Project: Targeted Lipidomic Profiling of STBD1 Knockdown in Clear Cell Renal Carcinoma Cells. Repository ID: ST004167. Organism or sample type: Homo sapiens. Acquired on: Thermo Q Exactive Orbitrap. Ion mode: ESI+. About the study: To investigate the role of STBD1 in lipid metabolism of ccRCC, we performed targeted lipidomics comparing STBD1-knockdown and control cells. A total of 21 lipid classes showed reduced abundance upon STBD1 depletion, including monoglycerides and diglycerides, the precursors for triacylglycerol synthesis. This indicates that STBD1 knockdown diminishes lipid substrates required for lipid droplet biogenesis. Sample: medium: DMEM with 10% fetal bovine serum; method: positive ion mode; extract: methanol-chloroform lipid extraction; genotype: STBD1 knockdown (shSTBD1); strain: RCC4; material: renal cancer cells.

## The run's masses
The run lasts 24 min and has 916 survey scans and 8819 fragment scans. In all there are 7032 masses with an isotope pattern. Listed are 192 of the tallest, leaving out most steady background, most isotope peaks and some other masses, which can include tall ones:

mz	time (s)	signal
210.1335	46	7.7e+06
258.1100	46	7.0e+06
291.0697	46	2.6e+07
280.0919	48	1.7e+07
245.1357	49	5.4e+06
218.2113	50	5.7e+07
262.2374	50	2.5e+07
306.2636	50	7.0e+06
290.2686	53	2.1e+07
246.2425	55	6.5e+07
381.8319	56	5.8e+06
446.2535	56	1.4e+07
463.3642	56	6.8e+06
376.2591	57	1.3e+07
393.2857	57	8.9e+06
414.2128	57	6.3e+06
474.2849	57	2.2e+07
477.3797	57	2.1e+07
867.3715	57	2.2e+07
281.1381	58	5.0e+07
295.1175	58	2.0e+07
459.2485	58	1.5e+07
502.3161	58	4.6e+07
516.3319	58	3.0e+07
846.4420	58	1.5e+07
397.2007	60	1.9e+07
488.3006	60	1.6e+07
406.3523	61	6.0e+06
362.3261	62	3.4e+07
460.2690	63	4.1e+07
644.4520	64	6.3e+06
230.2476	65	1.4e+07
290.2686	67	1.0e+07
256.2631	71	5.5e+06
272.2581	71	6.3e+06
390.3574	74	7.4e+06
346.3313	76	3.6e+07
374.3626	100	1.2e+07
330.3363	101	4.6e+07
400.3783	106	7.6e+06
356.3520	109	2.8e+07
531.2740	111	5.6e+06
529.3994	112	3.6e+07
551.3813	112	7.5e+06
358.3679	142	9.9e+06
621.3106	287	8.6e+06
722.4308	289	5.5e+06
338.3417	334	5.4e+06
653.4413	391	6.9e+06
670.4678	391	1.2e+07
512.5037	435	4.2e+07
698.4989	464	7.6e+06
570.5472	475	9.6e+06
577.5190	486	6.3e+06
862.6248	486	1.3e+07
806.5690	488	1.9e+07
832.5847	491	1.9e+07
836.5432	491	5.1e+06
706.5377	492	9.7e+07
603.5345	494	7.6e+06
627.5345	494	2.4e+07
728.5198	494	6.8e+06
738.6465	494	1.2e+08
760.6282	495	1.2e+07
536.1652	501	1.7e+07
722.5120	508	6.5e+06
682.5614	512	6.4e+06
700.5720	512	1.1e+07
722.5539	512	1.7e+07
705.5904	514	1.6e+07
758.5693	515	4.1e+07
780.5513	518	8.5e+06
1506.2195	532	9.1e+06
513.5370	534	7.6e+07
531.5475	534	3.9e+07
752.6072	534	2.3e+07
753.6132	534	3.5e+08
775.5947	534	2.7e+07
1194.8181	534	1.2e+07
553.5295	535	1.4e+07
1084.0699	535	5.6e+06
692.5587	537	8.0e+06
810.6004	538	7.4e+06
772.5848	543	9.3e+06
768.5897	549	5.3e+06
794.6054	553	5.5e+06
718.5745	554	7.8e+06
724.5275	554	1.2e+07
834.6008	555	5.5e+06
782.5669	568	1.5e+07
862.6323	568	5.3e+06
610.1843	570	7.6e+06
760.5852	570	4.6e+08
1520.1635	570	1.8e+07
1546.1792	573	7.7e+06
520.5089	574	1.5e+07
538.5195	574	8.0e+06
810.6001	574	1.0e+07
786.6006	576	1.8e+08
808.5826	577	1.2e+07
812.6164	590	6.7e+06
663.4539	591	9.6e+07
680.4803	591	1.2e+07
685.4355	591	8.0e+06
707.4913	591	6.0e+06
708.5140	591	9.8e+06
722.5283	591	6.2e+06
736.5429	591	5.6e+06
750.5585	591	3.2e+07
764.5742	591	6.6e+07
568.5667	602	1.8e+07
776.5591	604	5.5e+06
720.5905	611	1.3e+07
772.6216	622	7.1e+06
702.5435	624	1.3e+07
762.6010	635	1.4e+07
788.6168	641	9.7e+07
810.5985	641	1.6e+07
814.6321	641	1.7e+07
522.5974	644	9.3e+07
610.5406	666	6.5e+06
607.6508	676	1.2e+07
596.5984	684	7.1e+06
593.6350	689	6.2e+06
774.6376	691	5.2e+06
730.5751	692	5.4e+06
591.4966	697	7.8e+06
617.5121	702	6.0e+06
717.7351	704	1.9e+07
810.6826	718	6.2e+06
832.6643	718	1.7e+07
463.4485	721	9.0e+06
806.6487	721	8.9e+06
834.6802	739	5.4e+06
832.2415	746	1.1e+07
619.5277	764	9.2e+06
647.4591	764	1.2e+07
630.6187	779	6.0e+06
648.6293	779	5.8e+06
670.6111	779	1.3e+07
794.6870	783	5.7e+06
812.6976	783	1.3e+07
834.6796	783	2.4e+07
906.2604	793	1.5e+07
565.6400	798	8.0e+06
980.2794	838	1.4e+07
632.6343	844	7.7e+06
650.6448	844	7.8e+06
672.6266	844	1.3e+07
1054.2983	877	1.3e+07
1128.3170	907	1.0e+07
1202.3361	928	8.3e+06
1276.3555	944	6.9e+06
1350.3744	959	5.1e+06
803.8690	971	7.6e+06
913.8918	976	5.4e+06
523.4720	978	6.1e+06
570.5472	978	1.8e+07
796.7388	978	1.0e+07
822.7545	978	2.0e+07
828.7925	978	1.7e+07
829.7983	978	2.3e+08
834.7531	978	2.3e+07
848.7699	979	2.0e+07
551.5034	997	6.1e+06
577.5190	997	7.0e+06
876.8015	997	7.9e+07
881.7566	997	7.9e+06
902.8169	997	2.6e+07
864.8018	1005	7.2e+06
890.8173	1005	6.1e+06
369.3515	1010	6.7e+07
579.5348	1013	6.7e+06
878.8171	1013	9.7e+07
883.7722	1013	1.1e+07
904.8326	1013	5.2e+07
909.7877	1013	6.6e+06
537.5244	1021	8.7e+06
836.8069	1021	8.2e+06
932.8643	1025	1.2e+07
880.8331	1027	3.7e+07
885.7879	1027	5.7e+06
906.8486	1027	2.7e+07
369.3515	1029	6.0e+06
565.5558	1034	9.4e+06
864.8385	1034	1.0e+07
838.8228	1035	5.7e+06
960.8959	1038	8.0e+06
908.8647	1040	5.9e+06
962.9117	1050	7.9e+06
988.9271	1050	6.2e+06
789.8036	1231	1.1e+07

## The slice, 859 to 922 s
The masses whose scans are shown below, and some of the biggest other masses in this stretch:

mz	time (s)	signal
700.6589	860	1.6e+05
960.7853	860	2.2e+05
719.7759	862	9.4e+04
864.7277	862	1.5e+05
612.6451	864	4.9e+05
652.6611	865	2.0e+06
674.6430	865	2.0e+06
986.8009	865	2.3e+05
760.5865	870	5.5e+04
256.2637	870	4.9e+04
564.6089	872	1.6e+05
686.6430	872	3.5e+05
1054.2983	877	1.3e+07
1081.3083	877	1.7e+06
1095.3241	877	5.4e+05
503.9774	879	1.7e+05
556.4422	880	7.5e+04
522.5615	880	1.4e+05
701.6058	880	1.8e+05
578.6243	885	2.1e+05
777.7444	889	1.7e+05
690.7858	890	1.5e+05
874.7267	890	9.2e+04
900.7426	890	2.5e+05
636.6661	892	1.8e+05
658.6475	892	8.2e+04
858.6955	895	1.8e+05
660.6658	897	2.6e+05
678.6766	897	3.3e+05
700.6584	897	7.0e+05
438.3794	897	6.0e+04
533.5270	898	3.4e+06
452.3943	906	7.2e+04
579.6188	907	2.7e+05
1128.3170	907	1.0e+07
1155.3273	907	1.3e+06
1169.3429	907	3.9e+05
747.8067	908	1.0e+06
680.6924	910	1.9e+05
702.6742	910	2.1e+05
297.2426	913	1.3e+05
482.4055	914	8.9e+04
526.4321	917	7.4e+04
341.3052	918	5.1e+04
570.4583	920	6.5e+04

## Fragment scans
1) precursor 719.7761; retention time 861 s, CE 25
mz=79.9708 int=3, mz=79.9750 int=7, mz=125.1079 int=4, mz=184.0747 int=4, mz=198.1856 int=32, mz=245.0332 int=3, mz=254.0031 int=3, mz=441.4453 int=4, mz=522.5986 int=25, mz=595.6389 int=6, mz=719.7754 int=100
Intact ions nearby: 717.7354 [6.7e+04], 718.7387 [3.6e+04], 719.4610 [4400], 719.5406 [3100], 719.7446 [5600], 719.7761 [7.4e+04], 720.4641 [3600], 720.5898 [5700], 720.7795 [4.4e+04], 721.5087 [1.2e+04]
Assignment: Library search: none. Candidate ion formulas, none certain: C48H99N2O+, score 0.43. By mass alone: 125.1079 C7H13N2+.

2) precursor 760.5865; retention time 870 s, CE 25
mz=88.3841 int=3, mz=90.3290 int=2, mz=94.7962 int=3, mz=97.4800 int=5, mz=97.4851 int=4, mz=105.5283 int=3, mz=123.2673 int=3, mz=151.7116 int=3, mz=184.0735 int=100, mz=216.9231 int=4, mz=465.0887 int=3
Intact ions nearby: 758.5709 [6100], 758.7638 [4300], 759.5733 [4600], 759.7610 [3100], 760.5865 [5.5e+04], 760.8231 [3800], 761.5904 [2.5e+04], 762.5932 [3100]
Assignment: C42H83NO8P+; most likely C42H82NO8P as [M+H]+. No structure assigned. Likely class: Glycerophospholipids.

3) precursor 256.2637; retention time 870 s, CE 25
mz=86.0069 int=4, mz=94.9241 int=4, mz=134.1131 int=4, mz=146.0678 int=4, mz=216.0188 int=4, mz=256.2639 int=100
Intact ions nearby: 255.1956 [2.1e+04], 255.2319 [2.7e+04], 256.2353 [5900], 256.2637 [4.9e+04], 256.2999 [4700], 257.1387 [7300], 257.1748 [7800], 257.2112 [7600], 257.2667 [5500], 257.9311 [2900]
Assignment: Tentative composition C16H34NO+.

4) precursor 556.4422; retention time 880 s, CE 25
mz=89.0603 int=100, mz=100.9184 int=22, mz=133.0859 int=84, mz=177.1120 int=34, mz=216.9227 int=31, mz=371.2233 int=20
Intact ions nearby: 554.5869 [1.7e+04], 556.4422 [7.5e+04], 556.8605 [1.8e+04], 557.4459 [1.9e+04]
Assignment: C28H62NO9+; most likely C28H58O9 as [M+NH4]+. No structure assigned. This spectrum alone may not be enough to confirm it.
Candidates for C28H58O9 [M+NH4]+, with the chance of each:
  Octaethylene glycol monododecyl ether, CCCCCCCCCCCCOCCOCCOCCOCCOCCOCCOCCOCCO: 0.52
  not listed: 0.48

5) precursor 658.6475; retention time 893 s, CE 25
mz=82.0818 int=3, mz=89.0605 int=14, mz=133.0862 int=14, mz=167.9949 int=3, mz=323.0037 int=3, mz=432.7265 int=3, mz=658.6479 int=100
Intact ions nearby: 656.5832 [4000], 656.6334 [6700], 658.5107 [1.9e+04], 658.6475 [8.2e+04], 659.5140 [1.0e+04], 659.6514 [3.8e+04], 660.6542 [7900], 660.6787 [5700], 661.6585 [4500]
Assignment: C42H85NNaO2+; most likely C42H85NO2 as [M+Na]+. No structure assigned. Another ion of the same compound would help confirm this.

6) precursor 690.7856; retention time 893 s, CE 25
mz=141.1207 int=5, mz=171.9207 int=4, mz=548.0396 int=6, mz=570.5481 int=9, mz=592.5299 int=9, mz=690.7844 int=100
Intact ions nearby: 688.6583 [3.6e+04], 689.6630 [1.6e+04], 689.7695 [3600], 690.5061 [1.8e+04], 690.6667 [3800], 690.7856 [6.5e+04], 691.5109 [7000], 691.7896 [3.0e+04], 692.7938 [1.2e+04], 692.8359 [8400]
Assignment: Reads as inorganic or metal-containing ion.

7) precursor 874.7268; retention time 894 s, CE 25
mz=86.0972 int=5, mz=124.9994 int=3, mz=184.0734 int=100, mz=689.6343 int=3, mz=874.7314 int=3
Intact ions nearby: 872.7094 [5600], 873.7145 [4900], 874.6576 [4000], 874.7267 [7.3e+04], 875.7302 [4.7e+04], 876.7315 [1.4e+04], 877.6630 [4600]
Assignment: Fragments are those of a phosphatidylcholine. Mass fits PC 42:0, C50H100NO8P, as [M+H]+.

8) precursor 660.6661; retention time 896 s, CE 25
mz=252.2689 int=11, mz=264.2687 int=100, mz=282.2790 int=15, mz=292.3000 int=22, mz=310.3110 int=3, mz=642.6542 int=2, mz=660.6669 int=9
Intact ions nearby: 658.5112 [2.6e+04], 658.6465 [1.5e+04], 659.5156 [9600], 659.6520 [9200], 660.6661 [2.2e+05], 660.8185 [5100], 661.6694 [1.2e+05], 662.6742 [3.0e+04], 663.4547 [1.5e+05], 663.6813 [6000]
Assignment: Lipid: Cer 18:1;O2/26:0 (C44H87NO3, [M+H-H2O]+).

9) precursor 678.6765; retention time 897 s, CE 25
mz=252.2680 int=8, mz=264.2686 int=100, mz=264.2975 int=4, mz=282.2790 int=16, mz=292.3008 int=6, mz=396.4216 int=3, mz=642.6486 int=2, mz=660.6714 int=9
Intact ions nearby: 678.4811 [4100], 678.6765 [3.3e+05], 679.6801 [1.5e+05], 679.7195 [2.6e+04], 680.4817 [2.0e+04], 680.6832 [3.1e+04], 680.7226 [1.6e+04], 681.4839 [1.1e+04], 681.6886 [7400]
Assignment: Comes out with scan 8, and the two masses fit one molecule, C44H87NO3, as [M+H-H2O]+ there and [M+H]+ here. Lipid: Cer 18:1;O2/26:0 (C44H87NO3, [M+H]+).

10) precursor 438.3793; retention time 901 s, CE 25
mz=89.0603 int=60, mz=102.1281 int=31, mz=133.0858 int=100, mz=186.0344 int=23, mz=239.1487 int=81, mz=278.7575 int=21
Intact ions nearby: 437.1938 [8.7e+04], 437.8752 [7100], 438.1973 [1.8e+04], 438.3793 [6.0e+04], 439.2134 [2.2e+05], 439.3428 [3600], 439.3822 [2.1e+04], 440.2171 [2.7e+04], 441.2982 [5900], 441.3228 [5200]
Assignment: The ion is C23H52NO6+.

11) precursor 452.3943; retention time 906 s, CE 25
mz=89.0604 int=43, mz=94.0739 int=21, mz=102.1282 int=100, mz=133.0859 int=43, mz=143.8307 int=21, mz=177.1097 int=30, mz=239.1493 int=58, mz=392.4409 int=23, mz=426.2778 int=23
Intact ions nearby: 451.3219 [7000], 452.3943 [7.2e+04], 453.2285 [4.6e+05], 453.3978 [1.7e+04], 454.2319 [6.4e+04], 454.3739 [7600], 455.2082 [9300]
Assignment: Tentative composition C24H54NO6+.

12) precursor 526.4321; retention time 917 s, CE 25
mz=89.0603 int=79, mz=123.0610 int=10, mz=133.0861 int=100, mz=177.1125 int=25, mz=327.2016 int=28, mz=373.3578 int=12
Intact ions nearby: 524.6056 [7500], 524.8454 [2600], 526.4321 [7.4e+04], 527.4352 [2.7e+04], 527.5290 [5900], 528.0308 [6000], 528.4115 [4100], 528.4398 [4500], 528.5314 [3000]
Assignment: C27H60NO8+; most likely C27H56O8 as [M+NH4]+. No structure assigned. Likely class: Organooxygen compounds.
Candidates for C27H56O8 [M+NH4]+, with the chance of each:
  CCCCCCCCCCCCCOCCOCCOCCOCCOCCOCCOCCO: 0.19
  CCCCCCCCCCCC(C)OCCOCCOCCOCCOCCOCCOCCO (in silico): 0.10
  not listed: 0.71

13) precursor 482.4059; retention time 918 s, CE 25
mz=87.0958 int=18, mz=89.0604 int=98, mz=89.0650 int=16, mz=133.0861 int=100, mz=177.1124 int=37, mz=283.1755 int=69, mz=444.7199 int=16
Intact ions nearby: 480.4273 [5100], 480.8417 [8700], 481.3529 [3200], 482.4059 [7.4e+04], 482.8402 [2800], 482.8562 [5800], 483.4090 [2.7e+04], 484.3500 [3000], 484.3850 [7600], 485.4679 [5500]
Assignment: C25H56NO7+; most likely C25H52O7 as [M+NH4]+. No structure assigned.
Candidates for C25H52O7 [M+NH4]+, with the chance of each:
  CCCCCCCCCCCCCOCCOCCOCCOCCOCCOCCO: 0.28
  CCCCCCCCCCCC(C)OCCOCCOCCOCCOCCOCCO (in silico): 0.06
  not listed: 0.66

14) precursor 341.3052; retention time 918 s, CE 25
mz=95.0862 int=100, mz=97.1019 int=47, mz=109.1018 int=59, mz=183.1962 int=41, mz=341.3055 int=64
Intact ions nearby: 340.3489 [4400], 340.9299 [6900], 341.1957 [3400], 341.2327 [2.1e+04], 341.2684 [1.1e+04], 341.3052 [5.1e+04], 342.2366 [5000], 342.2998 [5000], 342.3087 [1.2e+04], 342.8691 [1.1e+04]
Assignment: The ion is C21H41O3+.
Candidates for C21H40O3 [M+H]+, with the chance of each:
  Glycidyl stearate, CCCCCCCCCCCCCCCCCC(=O)OCC1CO1: 0.12
  not listed: 0.88

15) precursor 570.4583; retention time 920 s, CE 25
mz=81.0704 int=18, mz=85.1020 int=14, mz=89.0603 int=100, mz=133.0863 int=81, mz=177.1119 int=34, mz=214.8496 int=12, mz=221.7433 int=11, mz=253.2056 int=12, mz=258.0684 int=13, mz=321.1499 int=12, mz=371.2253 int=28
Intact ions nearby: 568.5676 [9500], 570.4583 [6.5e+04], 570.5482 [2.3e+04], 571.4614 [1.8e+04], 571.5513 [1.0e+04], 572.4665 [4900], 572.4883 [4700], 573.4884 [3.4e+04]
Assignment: Fragments: 133.0863 C6H13O3+, 89.0603 C4H9O2+. C29H64NO9+; most likely C29H60O9 as [M+NH4]+. No structure assigned.
Candidates for C29H60O9 [M+NH4]+, with the chance of each:
  CCCCCCCCCCCC(C)OCCOCCOCCOCCOCCOCCOCCOCCO: 0.26
  CCCCCCCCCCCCCOCCOCCOCCOCCOCCOCCOCCOCCO: 0.14
  CCCCCCCCCCC(CC)OCCOCCOCCOCCOCCOCCOCCOCCO (in silico): 0.04
  CCCCCCC(CCCCCC)OCCOCCOCCOCCOCCOCCOCCOCCO (in silico): 0.03
  not listed: 0.53

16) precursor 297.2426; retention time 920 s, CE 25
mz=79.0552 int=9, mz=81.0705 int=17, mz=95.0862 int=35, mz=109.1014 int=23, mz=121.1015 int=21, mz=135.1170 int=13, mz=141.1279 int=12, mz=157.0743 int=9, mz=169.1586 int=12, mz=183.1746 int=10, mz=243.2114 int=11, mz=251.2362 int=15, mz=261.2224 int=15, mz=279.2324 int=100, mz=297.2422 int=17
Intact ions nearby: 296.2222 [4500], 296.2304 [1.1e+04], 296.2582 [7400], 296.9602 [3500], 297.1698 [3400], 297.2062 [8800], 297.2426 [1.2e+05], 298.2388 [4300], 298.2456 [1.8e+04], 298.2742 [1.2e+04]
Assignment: The ion is C18H33O3+.

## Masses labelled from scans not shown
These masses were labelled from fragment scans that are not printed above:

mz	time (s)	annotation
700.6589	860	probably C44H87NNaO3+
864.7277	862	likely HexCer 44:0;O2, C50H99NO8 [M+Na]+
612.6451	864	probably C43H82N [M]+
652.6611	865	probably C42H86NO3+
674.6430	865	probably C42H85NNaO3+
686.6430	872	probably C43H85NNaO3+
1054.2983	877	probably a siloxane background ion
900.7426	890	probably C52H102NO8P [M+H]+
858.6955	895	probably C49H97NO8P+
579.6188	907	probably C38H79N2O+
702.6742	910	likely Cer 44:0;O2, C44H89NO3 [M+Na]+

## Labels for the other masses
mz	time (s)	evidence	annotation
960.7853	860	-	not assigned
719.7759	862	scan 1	not assigned
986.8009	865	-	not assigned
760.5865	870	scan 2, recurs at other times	probably C42H82NO8P [M+H]+ (perhaps background, or a peak's tail)
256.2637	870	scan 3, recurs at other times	tentatively C16H34NO+ (perhaps background, or a peak's tail)
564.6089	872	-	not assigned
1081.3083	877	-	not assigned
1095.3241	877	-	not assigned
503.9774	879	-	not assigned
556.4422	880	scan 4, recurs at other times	probably C28H58O9 [M+NH4]+ (perhaps background, or a peak's tail)
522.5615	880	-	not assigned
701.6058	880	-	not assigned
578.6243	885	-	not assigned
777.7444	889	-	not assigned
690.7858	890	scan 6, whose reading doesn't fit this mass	not assigned
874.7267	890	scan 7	PC 42:0, C50H100NO8P [M+H]+
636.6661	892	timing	probably [M+H]+ of the molecule that gives 658.6475 (C42H85NO2)
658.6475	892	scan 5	probably C42H85NO2 [M+Na]+
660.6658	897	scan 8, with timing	probably [M+H-H2O]+ of the molecule that gives 678.6766 (Cer 18:1;O2/26:0)
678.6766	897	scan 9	Cer 18:1;O2/26:0, C44H87NO3 [M+H]+
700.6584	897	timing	probably [M+Na]+ of the molecule that gives 678.6766 (Cer 18:1;O2/26:0)
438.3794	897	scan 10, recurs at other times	C23H52NO6+ (perhaps background, or a peak's tail)
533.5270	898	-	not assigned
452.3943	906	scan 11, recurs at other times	tentatively C24H54NO6+ (perhaps background, or a peak's tail)
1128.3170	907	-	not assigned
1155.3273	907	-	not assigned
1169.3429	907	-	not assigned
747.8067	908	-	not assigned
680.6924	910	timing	probably [M+H]+ of the molecule that gives 702.6742 (likely Cer 44:0;O2)
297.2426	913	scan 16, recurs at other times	C18H33O3+ (perhaps background, or a peak's tail)
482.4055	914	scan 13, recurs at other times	probably C25H52O7 [M+NH4]+ (perhaps background, or a peak's tail)
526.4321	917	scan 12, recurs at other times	probably C27H56O8 [M+NH4]+ (perhaps background, or a peak's tail)
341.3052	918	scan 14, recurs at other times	C21H41O3+ (perhaps background, or a peak's tail)
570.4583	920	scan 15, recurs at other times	probably C29H60O9 [M+NH4]+ (perhaps background, or a peak's tail)

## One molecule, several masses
- At 892 s, 2 masses probably come from one molecule, C42H85NO2: 658.6475 [M+Na]+ and 636.6661 [M+H]+.
- At 897 s, 3 masses probably come from one molecule, Cer 18:1;O2/26:0 (C44H87NO3): 678.6766 [M+H]+, 700.6584 [M+Na]+ and 660.6658 [M+H-H2O]+.
- At 910 s, 2 masses probably come from one molecule, likely Cer 44:0;O2 (C44H89NO3): 702.6742 [M+Na]+ and 680.6924 [M+H]+.